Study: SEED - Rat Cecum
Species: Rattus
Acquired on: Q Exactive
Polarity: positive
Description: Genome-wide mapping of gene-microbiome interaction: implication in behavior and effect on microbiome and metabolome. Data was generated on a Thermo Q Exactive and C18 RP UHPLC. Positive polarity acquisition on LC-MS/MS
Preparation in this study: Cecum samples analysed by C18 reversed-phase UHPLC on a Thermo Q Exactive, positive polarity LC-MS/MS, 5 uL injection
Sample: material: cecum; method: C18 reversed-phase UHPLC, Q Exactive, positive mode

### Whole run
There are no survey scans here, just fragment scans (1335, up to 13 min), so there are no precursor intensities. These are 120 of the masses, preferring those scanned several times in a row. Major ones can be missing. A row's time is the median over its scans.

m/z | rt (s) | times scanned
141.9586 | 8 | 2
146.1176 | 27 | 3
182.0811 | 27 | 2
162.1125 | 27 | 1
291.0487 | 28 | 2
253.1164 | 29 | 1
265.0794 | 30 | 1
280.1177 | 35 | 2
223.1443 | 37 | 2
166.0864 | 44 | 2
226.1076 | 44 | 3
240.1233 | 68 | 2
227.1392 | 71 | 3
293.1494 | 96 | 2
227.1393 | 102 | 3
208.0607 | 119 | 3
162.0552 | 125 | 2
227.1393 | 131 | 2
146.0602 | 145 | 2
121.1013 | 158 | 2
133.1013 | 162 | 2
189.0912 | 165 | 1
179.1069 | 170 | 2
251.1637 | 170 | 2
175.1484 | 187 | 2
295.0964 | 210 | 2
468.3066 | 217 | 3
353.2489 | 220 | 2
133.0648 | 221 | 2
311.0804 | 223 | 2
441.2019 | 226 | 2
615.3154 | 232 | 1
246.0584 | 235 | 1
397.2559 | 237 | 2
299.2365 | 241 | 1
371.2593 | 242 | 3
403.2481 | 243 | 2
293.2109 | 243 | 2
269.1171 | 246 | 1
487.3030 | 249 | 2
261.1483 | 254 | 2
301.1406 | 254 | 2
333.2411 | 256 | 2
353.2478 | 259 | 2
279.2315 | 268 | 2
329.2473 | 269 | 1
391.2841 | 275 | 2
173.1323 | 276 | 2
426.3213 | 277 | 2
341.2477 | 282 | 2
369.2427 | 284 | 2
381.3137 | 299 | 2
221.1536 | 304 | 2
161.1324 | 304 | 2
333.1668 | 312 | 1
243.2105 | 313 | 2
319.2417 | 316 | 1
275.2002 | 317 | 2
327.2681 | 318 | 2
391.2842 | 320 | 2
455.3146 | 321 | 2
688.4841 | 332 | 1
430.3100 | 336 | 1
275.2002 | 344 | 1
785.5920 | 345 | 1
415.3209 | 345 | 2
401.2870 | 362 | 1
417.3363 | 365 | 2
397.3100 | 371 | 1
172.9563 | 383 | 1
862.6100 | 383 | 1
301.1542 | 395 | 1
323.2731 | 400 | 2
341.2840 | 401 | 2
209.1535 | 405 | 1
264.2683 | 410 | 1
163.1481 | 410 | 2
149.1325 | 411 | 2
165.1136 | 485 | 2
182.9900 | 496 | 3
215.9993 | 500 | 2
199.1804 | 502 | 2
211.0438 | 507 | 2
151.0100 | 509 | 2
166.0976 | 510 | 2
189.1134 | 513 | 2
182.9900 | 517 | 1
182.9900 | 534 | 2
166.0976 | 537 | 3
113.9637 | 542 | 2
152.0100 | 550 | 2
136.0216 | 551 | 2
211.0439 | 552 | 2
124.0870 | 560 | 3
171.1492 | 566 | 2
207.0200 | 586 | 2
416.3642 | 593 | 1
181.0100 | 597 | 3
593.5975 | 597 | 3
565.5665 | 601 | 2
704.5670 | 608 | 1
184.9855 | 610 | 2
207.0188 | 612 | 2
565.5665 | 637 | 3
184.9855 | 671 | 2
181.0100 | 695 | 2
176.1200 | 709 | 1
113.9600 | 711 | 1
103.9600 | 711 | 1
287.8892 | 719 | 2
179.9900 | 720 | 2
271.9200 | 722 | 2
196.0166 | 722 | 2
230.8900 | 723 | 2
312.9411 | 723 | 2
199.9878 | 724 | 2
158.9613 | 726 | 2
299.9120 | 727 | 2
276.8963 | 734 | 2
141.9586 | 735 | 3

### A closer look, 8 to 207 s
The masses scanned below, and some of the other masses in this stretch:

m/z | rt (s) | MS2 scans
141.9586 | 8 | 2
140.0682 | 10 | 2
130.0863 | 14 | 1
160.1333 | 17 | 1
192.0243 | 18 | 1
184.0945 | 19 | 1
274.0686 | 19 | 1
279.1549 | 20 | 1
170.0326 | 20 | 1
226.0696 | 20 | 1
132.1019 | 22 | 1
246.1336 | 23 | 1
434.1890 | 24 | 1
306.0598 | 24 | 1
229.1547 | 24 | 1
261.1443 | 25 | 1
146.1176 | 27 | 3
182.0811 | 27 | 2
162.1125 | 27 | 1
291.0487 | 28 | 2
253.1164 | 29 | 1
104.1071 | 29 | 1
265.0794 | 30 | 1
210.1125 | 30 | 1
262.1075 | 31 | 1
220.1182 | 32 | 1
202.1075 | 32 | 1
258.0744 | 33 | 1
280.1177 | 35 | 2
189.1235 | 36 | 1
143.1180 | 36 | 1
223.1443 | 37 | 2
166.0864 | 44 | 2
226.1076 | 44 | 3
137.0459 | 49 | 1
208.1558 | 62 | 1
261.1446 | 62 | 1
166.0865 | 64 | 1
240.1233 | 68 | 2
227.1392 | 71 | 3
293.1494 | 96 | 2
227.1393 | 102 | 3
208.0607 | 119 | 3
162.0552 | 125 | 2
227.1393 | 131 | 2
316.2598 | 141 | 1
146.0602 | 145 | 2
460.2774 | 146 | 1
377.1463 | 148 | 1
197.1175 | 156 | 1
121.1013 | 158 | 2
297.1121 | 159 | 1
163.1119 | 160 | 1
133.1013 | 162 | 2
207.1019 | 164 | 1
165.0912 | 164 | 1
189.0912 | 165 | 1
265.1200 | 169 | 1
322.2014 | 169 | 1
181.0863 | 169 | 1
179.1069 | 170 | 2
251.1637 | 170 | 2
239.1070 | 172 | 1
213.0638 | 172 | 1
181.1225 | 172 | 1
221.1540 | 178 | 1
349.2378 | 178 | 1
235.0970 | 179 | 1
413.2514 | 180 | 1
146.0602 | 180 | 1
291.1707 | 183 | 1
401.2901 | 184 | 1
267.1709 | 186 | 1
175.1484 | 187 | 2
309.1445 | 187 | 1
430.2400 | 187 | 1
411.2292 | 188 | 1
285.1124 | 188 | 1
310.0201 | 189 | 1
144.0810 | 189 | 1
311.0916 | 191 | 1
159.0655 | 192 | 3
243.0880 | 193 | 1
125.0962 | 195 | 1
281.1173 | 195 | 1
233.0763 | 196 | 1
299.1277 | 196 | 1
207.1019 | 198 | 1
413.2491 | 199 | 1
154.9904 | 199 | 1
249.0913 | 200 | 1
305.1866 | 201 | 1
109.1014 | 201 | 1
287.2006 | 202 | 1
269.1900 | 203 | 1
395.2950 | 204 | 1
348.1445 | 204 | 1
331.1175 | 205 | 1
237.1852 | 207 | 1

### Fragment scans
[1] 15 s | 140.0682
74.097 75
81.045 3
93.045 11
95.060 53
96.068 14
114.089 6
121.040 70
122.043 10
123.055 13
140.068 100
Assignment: Ion formula probably C5H11NNaO2+. May be an in-source fragment. Much of the strong signal is not assigned to this ion.

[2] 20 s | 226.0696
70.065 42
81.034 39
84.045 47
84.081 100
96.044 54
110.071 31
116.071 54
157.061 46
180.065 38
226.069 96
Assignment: Precursor loses CH2O2 to 180.065. Small ions: 157.061 C6H9N2O3+, 116.071 C5H10NO2+, 110.071 C5H8N3+, 96.044 C5H6NO+, 84.081 C5H10N+, 84.045 C4H6NO+, 81.034 C5H5O+, 70.065 C4H8N+. No confident formula. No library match.

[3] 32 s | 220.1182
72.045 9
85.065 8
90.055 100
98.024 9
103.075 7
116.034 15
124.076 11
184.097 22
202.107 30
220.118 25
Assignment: [M+H]+ of pantothenic acid (C9H17NO5); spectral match. CC(C)(CO)C(O)C(=O)NCCC(=O)O. Class: Organic oxygen compounds > Organooxygen compounds.
Peak assignments: m/z 72.045 C3H6NO+ | m/z 85.065 C5H9O+ | m/z 90.055 C3H8NO2+ | m/z 98.024 C4H4NO2+ | m/z 103.075 C5H11O2+ from *C(O)C(C)(C)CO | m/z 116.034 C4H6NO3+ from *C(=O)NCCC(=O)O | m/z 124.076 C7H10NO+ | m/z 184.097 C9H14NO3+ (2 H2O lost) | m/z 202.107 C9H16NO4+ (H2O lost) | m/z 220.118 C9H18NO5+ precursor

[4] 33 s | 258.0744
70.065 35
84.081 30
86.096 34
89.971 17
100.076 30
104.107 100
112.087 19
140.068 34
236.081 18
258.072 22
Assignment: Comes out with scan 3, and together they fit one molecule, C9H17NO5, as [M+H]+ there and [M+K]+ here. Going by this scan only: Small ions: 112.087 C5H10N3+, 104.107 C5H14NO+, 100.076 C5H10NO+, 86.096 C5H12N+, 84.081 C5H10N+, 70.065 C4H8N+. No confident formula. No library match.

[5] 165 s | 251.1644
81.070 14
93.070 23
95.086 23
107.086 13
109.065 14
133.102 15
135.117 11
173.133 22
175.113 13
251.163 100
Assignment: The ion is C15H23O3+. Estimated probability 1.00.
Peak assignments: m/z 81.070 C6H9+ | m/z 93.070 C7H9+ | m/z 95.086 C7H11+ | m/z 107.086 C8H11+ | m/z 109.065 C7H9O+ | m/z 133.102 C10H13+ | m/z 135.117 C10H15+ | m/z 173.133 C13H17+ (C2H6O3 lost) | m/z 175.113 C12H15O+ (C3H8O2 lost) | m/z 251.163 C15H23O3+ precursor

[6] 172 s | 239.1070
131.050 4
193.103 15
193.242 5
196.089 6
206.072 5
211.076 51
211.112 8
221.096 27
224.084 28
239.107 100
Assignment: The ion is C16H15O2+. Estimated probability 1.00.
Peak assignments: m/z 131.050 C9H7O+ | m/z 196.089 C14H12O+• | m/z 206.072 C15H10O+• | m/z 211.076 C14H11O2+ (C2H4 lost) | m/z 211.112 C15H15O+ (CO lost) | m/z 221.096 C16H13O+ (H2O lost) | m/z 224.084 C15H12O2+• | m/z 239.107 C16H15O2+ precursor
Structure candidates for C16H14O2 [M+H]+, most likely first: 4,5,9,10-tetrahydropyrene-2,7-diol, Oc1cc2c3c(c1)CCc1cc(O)cc(c1-3)CC2 0.10 | not listed 0.90

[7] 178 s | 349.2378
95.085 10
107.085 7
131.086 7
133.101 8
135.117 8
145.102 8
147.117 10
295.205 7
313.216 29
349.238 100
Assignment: Tentatively Alfadolone, CC12CC(=O)C3C(CCC4CC(O)CCC43C)C1CCC2C(=O)CO (C21H32O4, [M+H]+). Estimated probability 0.62. Class: Steroids and steroid derivatives.
Peak assignments: m/z 95.085 C7H11+ | m/z 107.085 C8H11+ | m/z 131.086 C10H11+ | m/z 133.101 C10H13+ | m/z 135.117 C10H15+ | m/z 145.102 C11H13+ | m/z 147.117 C11H15+ | m/z 295.205 C21H27O+ (3 H2O lost) | m/z 313.216 C21H29O2+ (2 H2O lost) | m/z 349.238 C21H33O4+ precursor
Structure candidates for C21H32O4 [M+H]+, most likely first: Alfadolone, CC12CC(=O)C3C(CCC4CC(O)CCC43C)C1CCC2C(=O)CO 0.62 | CC(=O)C1(O)CCC2C3CCC4CC(O)CCC4(C)C3C(=O)CC21C 0.05 | CC12CCC(O)CC1CCC1C2CCC2(C)C1CC1OC12C(=O)CO 0.04 | not listed 0.29

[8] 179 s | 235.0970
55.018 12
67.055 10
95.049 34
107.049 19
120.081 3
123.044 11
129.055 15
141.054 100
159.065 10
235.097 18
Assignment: C13H15O4+; most likely C13H14O4 as [M+H]+. No structure assigned. Estimated probability 0.98.
Peak assignments: m/z 55.018 C3H3O+ | m/z 67.055 C5H7+ | m/z 95.049 C6H7O+ | m/z 107.049 C7H7O+ | m/z 123.044 C7H7O2+ | m/z 129.055 C6H9O3+ | m/z 141.054 C7H9O3+ (C6H6O lost) | m/z 159.065 C7H11O4+ (C6H4 lost) | m/z 235.097 C13H15O4+ precursor

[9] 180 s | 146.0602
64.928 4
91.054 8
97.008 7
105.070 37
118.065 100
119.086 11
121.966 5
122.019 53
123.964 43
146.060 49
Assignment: The ion is C9H8NO+. A better scan would help confirm this.

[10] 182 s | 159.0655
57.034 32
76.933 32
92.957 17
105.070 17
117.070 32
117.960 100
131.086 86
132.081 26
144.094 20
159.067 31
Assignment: Ion formula probably C7H11O4+. A better scan would help confirm this.

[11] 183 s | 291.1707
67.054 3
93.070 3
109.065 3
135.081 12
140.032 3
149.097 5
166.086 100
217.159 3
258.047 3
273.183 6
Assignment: Ion formula probably C16H23N2O3+. A better scan would help confirm this. Estimated probability 0.70.
Peak assignments: m/z 135.081 C9H11O+ | m/z 149.097 C10H13O+ | m/z 166.086 C9H12NO2+

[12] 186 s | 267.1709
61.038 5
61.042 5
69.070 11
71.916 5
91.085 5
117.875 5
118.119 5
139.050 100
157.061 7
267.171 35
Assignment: Small ions: 157.061 C6H9N2O3+, 139.050 C6H7N2O2+, 69.070 C5H9+. Candidate ion formulas, none certain: C14H23N2O3+, score 0.15. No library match.

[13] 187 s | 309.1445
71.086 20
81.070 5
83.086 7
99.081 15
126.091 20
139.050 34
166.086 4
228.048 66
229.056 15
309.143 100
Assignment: C15H21N2O5+; most likely C15H20N2O5 as [M+H]+. No structure assigned. A better scan would help confirm this. Estimated probability 0.88.
Peak assignments: m/z 71.086 C5H11+ | m/z 81.070 C6H9+ | m/z 83.086 C6H11+ | m/z 99.081 C6H11O+ | m/z 126.091 C7H12NO+ | m/z 139.050 C6H7N2O2+ | m/z 166.086 C9H12NO2+ | m/z 309.143 C15H21N2O5+ precursor

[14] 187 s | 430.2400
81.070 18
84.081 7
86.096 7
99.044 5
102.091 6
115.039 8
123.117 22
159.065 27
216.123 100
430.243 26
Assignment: Small ions: 159.065 C7H11O4+, 123.117 C9H15+, 115.039 C5H7O3+, 102.091 C5H12NO+, 99.044 C5H7O2+, 86.096 C5H12N+, 84.081 C5H10N+, 81.070 C6H9+. No confident formula. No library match.

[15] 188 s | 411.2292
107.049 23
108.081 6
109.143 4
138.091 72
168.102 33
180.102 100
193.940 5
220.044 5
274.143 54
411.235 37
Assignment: C24H31N2O4+; most likely C24H30N2O4 as [M+H]+. No structure assigned. Estimated probability 0.88.
Peak assignments: m/z 107.049 C7H7O+ | m/z 108.081 C7H10N+ | m/z 138.091 C8H12NO+ | m/z 168.102 C9H14NO2+ | m/z 180.102 C10H14NO2+ | m/z 274.143 C16H20NO3+

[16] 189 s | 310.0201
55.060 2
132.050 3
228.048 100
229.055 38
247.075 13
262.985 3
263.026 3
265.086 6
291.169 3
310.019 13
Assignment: Ion formula probably C13H12NO4S2+. Estimated probability 0.69.
Peak assignments: m/z 228.048 C13H10NOS+ (H2O3S lost) | m/z 229.055 C13H11NOS+• | m/z 310.019 C13H12NO4S2+ precursor

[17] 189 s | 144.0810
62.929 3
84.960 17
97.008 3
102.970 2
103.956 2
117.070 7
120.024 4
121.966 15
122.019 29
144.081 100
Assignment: Ion formula probably C10H10N+. Another ion of the same compound would help confirm this.

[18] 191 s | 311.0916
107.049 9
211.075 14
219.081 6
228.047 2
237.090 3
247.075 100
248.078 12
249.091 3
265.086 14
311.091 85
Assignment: The ion is C18H15O5+. Estimated probability 1.00.
Peak assignments: m/z 107.049 C7H7O+ | m/z 211.075 C14H11O2+ | m/z 219.081 C16H11O+ (C2H4O4 lost) | m/z 247.075 C17H11O2+ (CH2O2 + H2O lost) | m/z 265.086 C17H13O3+ (CH2O2 lost) | m/z 311.091 C18H15O5+ precursor

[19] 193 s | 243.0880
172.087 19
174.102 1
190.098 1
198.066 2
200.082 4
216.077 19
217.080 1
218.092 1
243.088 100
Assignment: [M+H]+, C12H10N4O2, Cc1cc2nc3nc(O)nc(O)c3nc2cc1C, lumichrome [level 2]. Belongs to Organoheterocyclic compounds > Pteridines and derivatives.
Peak assignments: m/z 172.087 C10H10N3+ (C2HNO2 lost) | m/z 198.066 C11H8N3O+ (CH3NO lost) | m/z 200.082 C11H10N3O+ (HNCO lost) | m/z 216.077 C11H10N3O2+ (HCN lost) | m/z 243.088 C12H11N4O2+ precursor

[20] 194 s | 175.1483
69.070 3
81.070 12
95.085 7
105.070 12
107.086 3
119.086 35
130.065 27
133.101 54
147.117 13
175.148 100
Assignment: The ion is C13H19+. Estimated probability 0.98.
Peak assignments: m/z 69.070 C5H9+ | m/z 81.070 C6H9+ (C7H10 lost) | m/z 95.085 C7H11+ (C6H8 lost) | m/z 105.070 C8H9+ (C5H10 lost) | m/z 107.086 C8H11+ (C5H8 lost) | m/z 119.086 C9H11+ (C4H8 lost) | m/z 133.101 C10H13+ (C3H6 lost) | m/z 147.117 C11H15+ (C2H4 lost) | m/z 175.148 C13H19+ precursor

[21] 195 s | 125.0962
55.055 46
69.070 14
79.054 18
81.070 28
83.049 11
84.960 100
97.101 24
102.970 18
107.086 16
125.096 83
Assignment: C8H13O+; most likely C8H12O as [M+H]+. No structure assigned. Estimated probability 0.75.
Peak assignments: m/z 55.055 C4H7+ (C4H6O lost) | m/z 69.070 C5H9+ (C3H4O lost) | m/z 79.054 C6H7+ (C2H6O lost) | m/z 81.070 C6H9+ (C2H4O lost) | m/z 83.049 C5H7O+ (C3H6 lost) | m/z 97.101 C7H13+ (CO lost) | m/z 107.086 C8H11+ (H2O lost) | m/z 125.096 C8H13O+ precursor
Structure candidates for C8H12O [M+H]+, most likely first: 3,5-Dimethyl-2-cyclohexen-1-one, CC1=CC(=O)CC(C)C1 0.06 | 3,4-dimethylcyclohex-2-en-1-one, CC1=CC(=O)CCC1C 0.06 | 2,5-dimethylcyclohex-2-en-1-one, CC1=CCC(C)CC1=O 0.05 | not listed 0.83

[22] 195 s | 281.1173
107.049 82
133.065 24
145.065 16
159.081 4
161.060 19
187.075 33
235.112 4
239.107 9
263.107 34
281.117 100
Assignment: The ion is C18H17O3+. Estimated probability 1.00.
Peak assignments: m/z 107.049 C7H7O+ | m/z 133.065 C9H9O+ | m/z 145.065 C10H9O+ | m/z 159.081 C11H11O+ | m/z 161.060 C10H9O2+ | m/z 187.075 C12H11O2+ (C6H6O lost) | m/z 235.112 C17H15O+ (CH2O2 lost) | m/z 239.107 C16H15O2+ (C2H2O lost) | m/z 263.107 C18H15O2+ (H2O lost) | m/z 281.117 C18H17O3+ precursor

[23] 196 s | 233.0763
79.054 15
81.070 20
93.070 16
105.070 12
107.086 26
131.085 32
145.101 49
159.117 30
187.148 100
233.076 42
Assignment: Small ions: 145.101 C11H13+, 107.086 C8H11+, 105.070 C8H9+, 93.070 C7H9+, 81.070 C6H9+, 79.054 C6H7+. No confident formula. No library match.

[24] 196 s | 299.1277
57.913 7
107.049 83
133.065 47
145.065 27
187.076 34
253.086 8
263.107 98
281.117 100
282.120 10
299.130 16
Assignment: [M+H]+ of Enterolactone (C18H18O4); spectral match. O=C1OCC(Cc2cccc(O)c2)C1Cc1cccc(O)c1 No standard was run, so an isomer is possible. Compound class: Furanoid lignans.
Peak assignments: m/z 107.049 C7H7O+ from *Cc1cccc(O)c1 | m/z 133.065 C9H9O+ | m/z 145.065 C10H9O+ | m/z 187.076 C12H11O2+ | m/z 263.107 C18H15O2+ (2 H2O lost) | m/z 281.117 C18H17O3+ (H2O lost) | m/z 299.130 C18H19O4+ precursor

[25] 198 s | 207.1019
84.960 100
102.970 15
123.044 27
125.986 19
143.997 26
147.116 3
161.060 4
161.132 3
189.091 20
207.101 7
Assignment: Ion formula probably C12H15O3+. Another ion of the same compound would help confirm this. Much of the strong signal is not assigned to this ion.

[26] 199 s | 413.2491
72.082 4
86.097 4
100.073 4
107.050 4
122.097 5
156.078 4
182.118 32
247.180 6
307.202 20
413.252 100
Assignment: Small ions: 107.050 C7H7O+, 86.097 C5H12N+. No confident formula. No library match.

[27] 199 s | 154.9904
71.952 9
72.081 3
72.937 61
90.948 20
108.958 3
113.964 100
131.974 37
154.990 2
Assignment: Likely inorganic or metal-containing ion. Estimated probability 0.80.

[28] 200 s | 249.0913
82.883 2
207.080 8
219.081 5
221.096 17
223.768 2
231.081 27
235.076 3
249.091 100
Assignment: The ion is C17H13O2+. Estimated probability 1.00.
Peak assignments: m/z 207.080 C15H11O+ (C2H2O lost) | m/z 219.081 C16H11O+ (CH2O lost) | m/z 221.096 C16H13O+ (CO lost) | m/z 231.081 C17H11O+ (H2O lost) | m/z 235.076 C16H11O2+ (CH2 lost) | m/z 249.091 C17H13O2+ precursor

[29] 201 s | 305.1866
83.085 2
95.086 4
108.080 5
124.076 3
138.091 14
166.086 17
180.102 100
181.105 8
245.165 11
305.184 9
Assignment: The ion is C17H25N2O3+. Estimated probability 0.98.
Peak assignments: m/z 108.080 C7H10N+ | m/z 138.091 C8H12NO+ | m/z 166.086 C9H12NO2+ | m/z 180.102 C10H14NO2+ | m/z 245.165 C15H21N2O+ (C2H4O2 lost) | m/z 305.184 C17H25N2O3+ precursor

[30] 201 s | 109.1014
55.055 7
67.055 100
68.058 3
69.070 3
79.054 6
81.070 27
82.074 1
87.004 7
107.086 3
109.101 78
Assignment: The ion is C8H13+. Estimated probability 1.00.
Peak assignments: m/z 55.055 C4H7+ (C4H6 lost) | m/z 67.055 C5H7+ (C3H6 lost) | m/z 79.054 C6H7+ (C2H6 lost) | m/z 81.070 C6H9+ (C2H4 lost) | m/z 109.101 C8H13+ precursor

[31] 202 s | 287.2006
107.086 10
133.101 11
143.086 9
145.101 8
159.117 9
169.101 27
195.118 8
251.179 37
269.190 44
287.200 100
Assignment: The ion is C19H27O2+. Estimated probability 1.00.
Peak assignments: m/z 107.086 C8H11+ | m/z 133.101 C10H13+ | m/z 143.086 C11H11+ | m/z 145.101 C11H13+ | m/z 159.117 C12H15+ | m/z 169.101 C13H13+ | m/z 251.179 C19H23+ (2 H2O lost) | m/z 269.190 C19H25O+ (H2O lost) | m/z 287.200 C19H27O2+ precursor

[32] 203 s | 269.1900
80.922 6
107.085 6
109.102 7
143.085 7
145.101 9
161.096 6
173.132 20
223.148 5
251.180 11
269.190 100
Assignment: The ion is C19H25O+. Estimated probability 0.99.
Peak assignments: m/z 107.085 C8H11+ | m/z 109.102 C8H13+ | m/z 143.085 C11H11+ | m/z 145.101 C11H13+ | m/z 161.096 C11H13O+ | m/z 173.132 C13H17+ (C6H8O lost) | m/z 223.148 C17H19+ (C2H6O lost) | m/z 251.180 C19H23+ (H2O lost) | m/z 269.190 C19H25O+ precursor

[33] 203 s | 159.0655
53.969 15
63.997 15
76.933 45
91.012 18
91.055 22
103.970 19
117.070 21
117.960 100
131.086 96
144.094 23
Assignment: Ion formula probably C7H11O4+. A better scan would help confirm this.

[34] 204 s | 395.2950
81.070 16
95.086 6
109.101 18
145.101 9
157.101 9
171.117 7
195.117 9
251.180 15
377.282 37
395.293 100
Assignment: The ion is C27H39O2+. Estimated probability 1.00. Class: Steroids and steroid derivatives.
Peak assignments: m/z 81.070 C6H9+ | m/z 95.086 C7H11+ | m/z 109.101 C8H13+ | m/z 145.101 C11H13+ | m/z 157.101 C12H13+ | m/z 171.117 C13H15+ | m/z 195.117 C15H15+ | m/z 251.180 C19H23+ | m/z 395.293 C27H39O2+ precursor
Structure candidates for C27H42O4 [M+H-2H2O]+, most likely first: Cryptogenin, CC(CO)CCC(=O)C(C)C1C(=O)CC2C3CC=C4CC(O)CCC4(C)C3CCC21C 0.17 | CC(CO)CCC(=O)C(C)C1CCC2C3CC=C4CC(O)CCC4(C)C3CC(=O)C12C 0.03 | not listed 0.80

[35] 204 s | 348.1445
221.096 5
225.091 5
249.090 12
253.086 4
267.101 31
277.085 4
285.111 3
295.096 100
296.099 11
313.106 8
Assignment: C18H22NO6+; most likely C18H18O6 as [M+NH4]+. No structure assigned. Estimated probability 0.97.
Peak assignments: m/z 221.096 C16H13O+ | m/z 225.091 C15H13O2+ | m/z 249.090 C17H13O2+ | m/z 267.101 C17H15O3+ | m/z 295.096 C18H15O4+ (2 H2O + NH3 lost) | m/z 313.106 C18H17O5+ (H2O + NH3 lost)
Structure candidates for C18H18O6 [M+NH4]+, most likely first: O=C(O)CCc1ccc(O)c(-c2cc(CCC(=O)O)ccc2O)c1 0.09 | 2,2-bis(3-hydroxyphenyl)hexanedioic acid, O=C(O)CCCC(C(=O)O)(c1cccc(O)c1)c1cccc(O)c1 0.04 | O=C(O)CCc1cccc(O)c1-c1c(O)cccc1CCC(=O)O (in silico) 0.03 | not listed 0.84

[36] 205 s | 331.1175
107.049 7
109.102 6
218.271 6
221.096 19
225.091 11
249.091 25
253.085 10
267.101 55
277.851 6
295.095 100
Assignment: Appears at about the same time as scan 35, and the two masses fit one molecule, C18H18O6, as [M+NH4]+ there and [M+H]+ here. So this ion is probably C18H19O6+.
Peak assignments: m/z 107.049 C7H7O+ | m/z 109.102 C8H13+ | m/z 221.096 C16H13O+ | m/z 225.091 C15H13O2+ | m/z 249.091 C17H13O2+ | m/z 267.101 C17H15O3+ (CH2O2 + H2O lost) | m/z 295.095 C18H15O4+ (2 H2O lost)
Structure candidates for C18H18O6 [M+H]+, most likely first: O=C(O)CCc1ccc(O)c(-c2cc(CCC(=O)O)ccc2O)c1 0.26 | O=C(O)CCc1ccc(Oc2cc(CCC(=O)O)ccc2O)cc1 0.08 | not listed 0.66

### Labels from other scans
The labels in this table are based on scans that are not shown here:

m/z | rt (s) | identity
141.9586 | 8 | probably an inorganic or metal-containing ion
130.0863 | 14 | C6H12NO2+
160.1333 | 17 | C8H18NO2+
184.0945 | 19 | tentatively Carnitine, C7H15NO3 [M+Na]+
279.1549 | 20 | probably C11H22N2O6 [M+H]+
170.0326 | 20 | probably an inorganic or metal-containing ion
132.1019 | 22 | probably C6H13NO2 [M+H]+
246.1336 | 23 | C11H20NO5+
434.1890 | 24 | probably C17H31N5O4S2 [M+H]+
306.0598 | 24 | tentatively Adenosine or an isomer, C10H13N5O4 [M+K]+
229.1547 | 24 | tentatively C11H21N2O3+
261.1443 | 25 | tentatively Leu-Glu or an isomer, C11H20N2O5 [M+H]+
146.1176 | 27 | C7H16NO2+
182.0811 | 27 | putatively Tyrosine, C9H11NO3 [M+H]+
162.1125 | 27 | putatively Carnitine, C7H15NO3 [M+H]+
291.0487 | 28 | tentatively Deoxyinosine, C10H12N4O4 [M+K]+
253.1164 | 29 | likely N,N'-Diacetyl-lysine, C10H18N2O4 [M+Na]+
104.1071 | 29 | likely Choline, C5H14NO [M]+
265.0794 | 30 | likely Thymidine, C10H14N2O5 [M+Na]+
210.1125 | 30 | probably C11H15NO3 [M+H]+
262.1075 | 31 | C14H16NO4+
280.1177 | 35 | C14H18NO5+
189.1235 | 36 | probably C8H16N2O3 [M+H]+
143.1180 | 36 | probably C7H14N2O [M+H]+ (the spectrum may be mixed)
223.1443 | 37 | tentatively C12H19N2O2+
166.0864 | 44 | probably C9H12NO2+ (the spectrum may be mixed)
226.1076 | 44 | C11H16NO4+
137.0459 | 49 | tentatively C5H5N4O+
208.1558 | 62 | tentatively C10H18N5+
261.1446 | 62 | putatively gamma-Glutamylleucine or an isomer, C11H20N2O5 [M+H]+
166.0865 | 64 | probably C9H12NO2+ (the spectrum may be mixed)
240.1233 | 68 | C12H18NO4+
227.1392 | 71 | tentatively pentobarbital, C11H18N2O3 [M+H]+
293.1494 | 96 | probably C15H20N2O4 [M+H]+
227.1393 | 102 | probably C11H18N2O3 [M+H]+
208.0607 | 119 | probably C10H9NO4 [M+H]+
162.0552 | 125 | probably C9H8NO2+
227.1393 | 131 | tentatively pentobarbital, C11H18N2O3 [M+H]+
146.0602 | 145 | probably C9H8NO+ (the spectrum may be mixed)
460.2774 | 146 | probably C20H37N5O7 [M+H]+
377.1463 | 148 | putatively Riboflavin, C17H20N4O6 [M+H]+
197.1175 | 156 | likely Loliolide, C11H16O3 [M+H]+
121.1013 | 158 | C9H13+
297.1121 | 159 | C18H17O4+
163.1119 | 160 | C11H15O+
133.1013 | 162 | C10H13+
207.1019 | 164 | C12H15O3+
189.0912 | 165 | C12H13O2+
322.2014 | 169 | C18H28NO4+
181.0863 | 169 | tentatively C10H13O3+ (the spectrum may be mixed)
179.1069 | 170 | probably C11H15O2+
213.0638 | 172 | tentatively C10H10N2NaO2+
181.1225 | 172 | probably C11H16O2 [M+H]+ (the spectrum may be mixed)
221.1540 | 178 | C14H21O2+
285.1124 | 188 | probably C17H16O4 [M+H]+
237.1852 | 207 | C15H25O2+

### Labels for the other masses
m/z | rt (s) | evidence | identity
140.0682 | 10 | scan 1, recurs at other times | tentatively C5H11NNaO2+ (the spectrum may be mixed) (perhaps background, or a peak's tail)
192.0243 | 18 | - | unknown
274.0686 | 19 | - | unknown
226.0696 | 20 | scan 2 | unknown
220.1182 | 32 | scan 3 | putatively pantothenic acid, C9H17NO5 [M+H]+
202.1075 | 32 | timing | probably [M+H-H2O]+ of the molecule that gives 220.1182 (putatively pantothenic acid)
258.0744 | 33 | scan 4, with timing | probably [M+K]+ of the molecule that gives 220.1182 (putatively pantothenic acid)
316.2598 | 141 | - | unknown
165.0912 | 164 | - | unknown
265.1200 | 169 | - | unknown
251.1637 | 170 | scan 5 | C15H23O3+
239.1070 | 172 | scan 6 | C16H15O2+
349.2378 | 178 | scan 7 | tentatively Alfadolone, C21H32O4 [M+H]+
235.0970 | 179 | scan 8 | probably C13H14O4 [M+H]+
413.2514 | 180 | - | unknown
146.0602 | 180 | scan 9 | probably C9H8NO+
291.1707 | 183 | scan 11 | tentatively C16H23N2O3+
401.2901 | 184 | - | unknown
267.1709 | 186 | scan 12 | unknown
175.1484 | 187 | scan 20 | C13H19+
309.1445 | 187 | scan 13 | probably C15H20N2O5 [M+H]+
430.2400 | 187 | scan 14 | unknown
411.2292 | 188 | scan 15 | probably C24H30N2O4 [M+H]+
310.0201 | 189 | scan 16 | tentatively C13H12NO4S2+
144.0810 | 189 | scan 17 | tentatively C10H10N+
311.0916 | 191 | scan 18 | C18H15O5+
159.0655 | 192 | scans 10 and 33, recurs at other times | tentatively C7H11O4+ (perhaps background, or a peak's tail)
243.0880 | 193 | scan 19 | putatively lumichrome, C12H10N4O2 [M+H]+
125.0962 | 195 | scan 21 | probably C8H12O [M+H]+
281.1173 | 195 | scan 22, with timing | probably [M+H-H2O]+ of the molecule that gives 299.1277 (putatively Enterolactone)
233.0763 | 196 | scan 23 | unknown
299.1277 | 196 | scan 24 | putatively Enterolactone, C18H18O4 [M+H]+
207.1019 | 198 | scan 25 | tentatively C12H15O3+ (the spectrum may be mixed)
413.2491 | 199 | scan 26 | unknown
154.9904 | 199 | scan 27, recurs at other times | probably an inorganic or metal-containing ion (perhaps background, or a peak's tail)
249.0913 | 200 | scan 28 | C17H13O2+
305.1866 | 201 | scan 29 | C17H25N2O3+
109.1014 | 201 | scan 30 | C8H13+
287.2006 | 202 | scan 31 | C19H27O2+
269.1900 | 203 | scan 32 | C19H25O+
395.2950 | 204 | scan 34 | C27H39O2+
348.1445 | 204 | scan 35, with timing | probably [M+NH4]+ of the molecule that gives 331.1175 (C18H18O6)
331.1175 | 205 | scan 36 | probably C18H18O6 [M+H]+

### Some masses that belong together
- At 32 s, 3 masses probably come from one molecule, putatively pantothenic acid (C9H17NO5): 220.1182 [M+H]+, 258.0744 [M+K]+ and 202.1075 [M+H-H2O]+.
- At 196 s, 2 masses probably come from one molecule, putatively Enterolactone (C18H18O4): 299.1277 [M+H]+ and 281.1173 [M+H-H2O]+.
- At 205 s, 2 masses probably come from one molecule, C18H18O6: 331.1175 [M+H]+ and 348.1445 [M+NH4]+.